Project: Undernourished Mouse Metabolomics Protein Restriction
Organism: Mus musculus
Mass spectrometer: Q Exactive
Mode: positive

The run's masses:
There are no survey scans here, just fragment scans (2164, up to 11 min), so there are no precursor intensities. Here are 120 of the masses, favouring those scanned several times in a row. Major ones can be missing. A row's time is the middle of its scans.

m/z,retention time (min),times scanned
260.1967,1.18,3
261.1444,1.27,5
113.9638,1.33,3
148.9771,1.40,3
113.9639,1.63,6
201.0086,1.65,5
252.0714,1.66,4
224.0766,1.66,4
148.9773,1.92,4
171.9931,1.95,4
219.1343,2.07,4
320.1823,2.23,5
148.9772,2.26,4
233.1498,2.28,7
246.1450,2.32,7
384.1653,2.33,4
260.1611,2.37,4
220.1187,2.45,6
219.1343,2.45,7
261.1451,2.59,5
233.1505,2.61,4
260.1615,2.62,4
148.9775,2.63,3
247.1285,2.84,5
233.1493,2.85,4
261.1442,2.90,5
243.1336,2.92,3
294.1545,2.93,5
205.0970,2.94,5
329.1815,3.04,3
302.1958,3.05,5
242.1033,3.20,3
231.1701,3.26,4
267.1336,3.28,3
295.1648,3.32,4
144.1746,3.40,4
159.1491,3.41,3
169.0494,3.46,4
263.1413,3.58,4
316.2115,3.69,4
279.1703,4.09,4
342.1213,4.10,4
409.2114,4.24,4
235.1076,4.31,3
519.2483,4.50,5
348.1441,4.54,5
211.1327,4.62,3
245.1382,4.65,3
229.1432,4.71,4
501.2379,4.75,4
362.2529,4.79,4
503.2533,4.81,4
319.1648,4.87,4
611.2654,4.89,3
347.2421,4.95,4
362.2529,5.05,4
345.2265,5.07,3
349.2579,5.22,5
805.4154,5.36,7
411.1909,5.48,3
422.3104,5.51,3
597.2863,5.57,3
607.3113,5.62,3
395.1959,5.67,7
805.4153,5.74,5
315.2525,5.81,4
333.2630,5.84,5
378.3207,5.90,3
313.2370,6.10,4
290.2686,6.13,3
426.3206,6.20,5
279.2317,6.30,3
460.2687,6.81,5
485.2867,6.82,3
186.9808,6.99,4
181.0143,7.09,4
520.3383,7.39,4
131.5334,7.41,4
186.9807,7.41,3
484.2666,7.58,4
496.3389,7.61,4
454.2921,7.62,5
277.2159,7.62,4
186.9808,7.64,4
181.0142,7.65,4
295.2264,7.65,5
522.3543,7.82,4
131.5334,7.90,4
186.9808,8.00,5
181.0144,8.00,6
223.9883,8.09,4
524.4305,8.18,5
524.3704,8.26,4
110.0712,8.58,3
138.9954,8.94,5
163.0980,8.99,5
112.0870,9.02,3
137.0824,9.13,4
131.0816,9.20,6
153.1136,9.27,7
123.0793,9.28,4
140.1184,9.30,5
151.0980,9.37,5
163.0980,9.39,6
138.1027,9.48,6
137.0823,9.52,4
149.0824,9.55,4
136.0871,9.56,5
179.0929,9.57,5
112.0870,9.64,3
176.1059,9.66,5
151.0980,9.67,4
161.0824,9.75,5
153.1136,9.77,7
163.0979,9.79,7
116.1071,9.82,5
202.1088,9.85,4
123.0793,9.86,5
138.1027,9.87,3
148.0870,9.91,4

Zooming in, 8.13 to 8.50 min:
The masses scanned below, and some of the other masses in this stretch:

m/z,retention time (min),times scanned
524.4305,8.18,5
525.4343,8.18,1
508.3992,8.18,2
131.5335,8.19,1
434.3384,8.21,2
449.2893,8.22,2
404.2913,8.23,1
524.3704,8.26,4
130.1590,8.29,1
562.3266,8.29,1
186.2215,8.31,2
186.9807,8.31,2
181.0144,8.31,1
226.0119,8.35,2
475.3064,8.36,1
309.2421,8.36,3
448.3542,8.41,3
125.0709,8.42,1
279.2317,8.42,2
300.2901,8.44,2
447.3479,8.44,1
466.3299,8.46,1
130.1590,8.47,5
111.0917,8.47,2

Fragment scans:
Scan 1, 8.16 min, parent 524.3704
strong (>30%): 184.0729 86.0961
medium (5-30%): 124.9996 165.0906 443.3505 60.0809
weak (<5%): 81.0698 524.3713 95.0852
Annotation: [M+H]+ of LPC 18:0, C26H54NO7P (rule-based lipid annotation). Branching and the place of the chain on the backbone are not determined.
Fragment ions:
524.3713 C26H55NO7P+ precursor
184.0729 C5H15NO4P+
165.0906 C10H13O2+
124.9996 C2H6O4P+
86.0961 C5H12N+
81.0698 C6H9+
60.0809 C3H10N+

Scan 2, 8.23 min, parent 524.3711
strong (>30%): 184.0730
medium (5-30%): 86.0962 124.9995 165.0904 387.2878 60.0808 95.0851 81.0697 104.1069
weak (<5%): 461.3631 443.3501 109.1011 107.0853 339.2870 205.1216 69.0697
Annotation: Fragments are those of a lysophosphatidylcholine. Mass fits LPC 18:0, C26H54NO7P, as [M+H]+. The spectrum gives chain length, not branching or attachment site.
Fragment ions:
387.2878 C25H39O3+
184.0730 C5H15NO4P+
165.0904 C10H13O2+
124.9995 C2H6O4P+
104.1069 C5H14NO+
95.0851 C7H11+
86.0962 C5H12N+
81.0697 C6H9+
60.0808 C3H10N+

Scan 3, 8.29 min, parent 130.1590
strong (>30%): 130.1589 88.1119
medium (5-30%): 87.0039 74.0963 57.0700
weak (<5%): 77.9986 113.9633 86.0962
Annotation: Composition C8H20N+; not identified further. May be an in-source fragment.
Fragment ions:
130.1589 C8H20N+ precursor
88.1119 C5H14N+ loss of C3H6
74.0963 C4H12N+ loss of C4H8
57.0700 C4H9+ loss of C4H11N

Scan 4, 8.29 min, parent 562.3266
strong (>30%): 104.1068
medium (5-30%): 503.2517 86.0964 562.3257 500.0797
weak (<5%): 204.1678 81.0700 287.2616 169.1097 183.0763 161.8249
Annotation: Elutes with scan 1, and together they fit one molecule, C26H54NO7P, as [M+H]+ there and [M+K]+ here. A weak lead: LPC 18:0, C26H54NO7P, [M+K]+.
Fragment ions:
562.3257 C26H54KNO7P+ precursor
503.2517 C23H45KO7P+ loss of C3H9N
104.1068 C5H14NO+
86.0964 C5H12N+
81.0700 C6H9+

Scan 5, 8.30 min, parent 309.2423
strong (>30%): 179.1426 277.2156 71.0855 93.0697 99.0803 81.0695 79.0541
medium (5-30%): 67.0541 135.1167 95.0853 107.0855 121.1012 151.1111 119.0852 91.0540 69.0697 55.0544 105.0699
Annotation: Composition C19H33O3+; not identified further. Likely class: Fatty Acyls.
Fragment ions:
277.2156 C18H29O2+ loss of CH4O
179.1426 C12H19O+
151.1111 C10H15O+
135.1167 C10H15+
121.1012 C9H13+
119.0852 C9H11+
107.0855 C8H11+
105.0699 C8H9+
99.0803 C6H11O+
95.0853 C7H11+
93.0697 C7H9+
91.0540 C7H7+
81.0695 C6H9+
79.0541 C6H7+
71.0855 C5H11+
69.0697 C5H9+
67.0541 C5H7+
55.0544 C4H7+

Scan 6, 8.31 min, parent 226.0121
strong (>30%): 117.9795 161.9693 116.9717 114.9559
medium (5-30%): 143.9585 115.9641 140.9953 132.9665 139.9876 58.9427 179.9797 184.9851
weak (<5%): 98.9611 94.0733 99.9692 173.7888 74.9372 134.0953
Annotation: Likely inorganic or metal-containing ion.

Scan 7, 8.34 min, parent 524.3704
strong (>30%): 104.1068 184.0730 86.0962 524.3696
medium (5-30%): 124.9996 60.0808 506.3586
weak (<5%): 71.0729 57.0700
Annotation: Fragments are those of a lysophosphatidylcholine. Mass fits LPC 18:0, C26H54NO7P, as [M+H]+. Branching and the place of the chain on the backbone are not determined.
Fragment ions:
524.3696 C26H55NO7P+ precursor
506.3586 C26H53NO6P+ loss of H2O
184.0730 C5H15NO4P+
124.9996 C2H6O4P+
104.1068 C5H14NO+
86.0962 C5H12N+
60.0808 C3H10N+

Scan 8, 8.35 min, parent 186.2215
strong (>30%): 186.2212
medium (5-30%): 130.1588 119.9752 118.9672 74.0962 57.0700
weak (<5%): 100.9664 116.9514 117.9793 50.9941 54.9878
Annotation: Composition C12H28N+; not identified further.
Fragment ions:
186.2212 C12H28N+ precursor
130.1588 C8H20N+ loss of C4H8
74.0962 C4H12N+
57.0700 C4H9+

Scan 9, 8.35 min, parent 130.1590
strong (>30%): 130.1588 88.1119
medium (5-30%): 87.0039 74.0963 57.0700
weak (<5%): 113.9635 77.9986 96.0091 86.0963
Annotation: Composition C8H20N+; not identified further. May be an in-source fragment.
Fragment ions:
130.1588 C8H20N+ precursor
88.1119 C5H14N+ loss of C3H6
74.0963 C4H12N+ loss of C4H8
57.0700 C4H9+ loss of C4H11N

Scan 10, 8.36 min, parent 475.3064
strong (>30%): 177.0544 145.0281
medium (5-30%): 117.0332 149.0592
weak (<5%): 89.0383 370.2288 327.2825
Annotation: [M+H]+ of C28H42O6; a weak lead is COc1cc(C=CC(=O)OCCCCCCCCC=CCCCCCCCC(=O)O)ccc1O or something close to it.
Chance of each structure for C28H42O6 [M+H]+:
COc1cc(C=CC(=O)OCCCCCCCCC=CCCCCCCCC(=O)O)ccc1O 0.24
COC(=O)C=CCCCCCCCCCCCCCCOC(=O)C=Cc1ccc(O)c(OC)c1 0.12
CCCCCCC(CC=CCCCCCCCC(=O)O)OC(=O)C=Cc1ccc(O)c(OC)c1 0.07
not listed 0.57
Fragment ions:
177.0544 C10H9O3+
149.0592 C9H9O2+
145.0281 C9H5O2+
117.0332 C8H5O+
89.0383 C7H5+

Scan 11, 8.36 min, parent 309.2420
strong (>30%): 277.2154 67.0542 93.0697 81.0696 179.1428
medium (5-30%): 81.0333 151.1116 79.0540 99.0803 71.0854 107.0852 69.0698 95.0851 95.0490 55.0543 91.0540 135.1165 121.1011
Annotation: A weak lead: FA 18:3;O methyl ester, C19H32O3, [M+H]+.
Fragment ions:
277.2154 C18H29O2+ loss of CH4O
179.1428 C12H19O+
151.1116 C10H15O+
135.1165 C10H15+
121.1011 C9H13+
107.0852 C8H11+
99.0803 C6H11O+
95.0851 C7H11+
95.0490 C6H7O+
93.0697 C7H9+
91.0540 C7H7+
81.0696 C6H9+
81.0333 C5H5O+
79.0540 C6H7+
71.0854 C5H11+
69.0698 C5H9+
67.0542 C5H7+
55.0543 C4H7+

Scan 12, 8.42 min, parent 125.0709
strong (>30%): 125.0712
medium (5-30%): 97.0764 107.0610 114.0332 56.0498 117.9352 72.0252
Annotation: C6H9N2O+; most likely C6H8N2O as [M+H]+. No structure assigned.
Chance of each structure for C6H8N2O [M+H]+:
2,6-dimethyl-2H-pyrazin-5-one, CC1=NC(C)C=NC1=O 0.16
1-ethenyl-3-methylimidazol-2-one, C=Cn1ccn(C)c1=O 0.07
not listed 0.77
Fragment ions:
125.0712 C6H9N2O+ precursor
107.0610 C6H7N2+ loss of H2O
97.0764 C5H9N2+ loss of CO
56.0498 C3H6N+ loss of C3H3NO

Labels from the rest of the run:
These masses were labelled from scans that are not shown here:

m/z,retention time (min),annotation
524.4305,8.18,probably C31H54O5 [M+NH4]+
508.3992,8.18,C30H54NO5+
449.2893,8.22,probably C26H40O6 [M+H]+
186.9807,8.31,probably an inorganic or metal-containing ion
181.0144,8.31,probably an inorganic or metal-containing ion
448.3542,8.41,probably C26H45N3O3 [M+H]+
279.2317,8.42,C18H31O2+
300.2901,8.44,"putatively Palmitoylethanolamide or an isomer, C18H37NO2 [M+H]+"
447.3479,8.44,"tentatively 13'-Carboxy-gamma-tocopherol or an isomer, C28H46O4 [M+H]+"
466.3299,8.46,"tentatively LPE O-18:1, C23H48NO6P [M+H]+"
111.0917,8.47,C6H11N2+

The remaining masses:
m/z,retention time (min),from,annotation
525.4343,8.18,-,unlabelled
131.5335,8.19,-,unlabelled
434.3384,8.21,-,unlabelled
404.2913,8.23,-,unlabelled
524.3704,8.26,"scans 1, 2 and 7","LPC 18:0, C26H54NO7P [M+H]+"
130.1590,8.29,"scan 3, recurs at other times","C8H20N+ (perhaps background, or a peak's tail)"
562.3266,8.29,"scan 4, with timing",probably [M+K]+ of the molecule that gives 524.3704 (LPC 18:0)
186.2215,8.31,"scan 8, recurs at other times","C12H28N+ (perhaps background, or a peak's tail)"
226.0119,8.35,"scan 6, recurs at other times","probably an inorganic or metal-containing ion (perhaps background, or a peak's tail)"
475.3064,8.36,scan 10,"tentatively COc1cc(C=CC(=O)OCCCCCCCCC=CCCCCCCCC(=O)O)ccc1O or an isomer, C28H42O6 [M+H]+"
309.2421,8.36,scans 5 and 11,"tentatively FA 18:3;O methyl ester, C19H32O3 [M+H]+"
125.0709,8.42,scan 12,probably C6H8N2O [M+H]+
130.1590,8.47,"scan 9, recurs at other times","C8H20N+ (perhaps background, or a peak's tail)"

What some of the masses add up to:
- At 8.26 min, 2 masses probably come from one molecule, LPC 18:0 (C26H54NO7P): 524.3704 [M+H]+ and 562.3266 [M+K]+.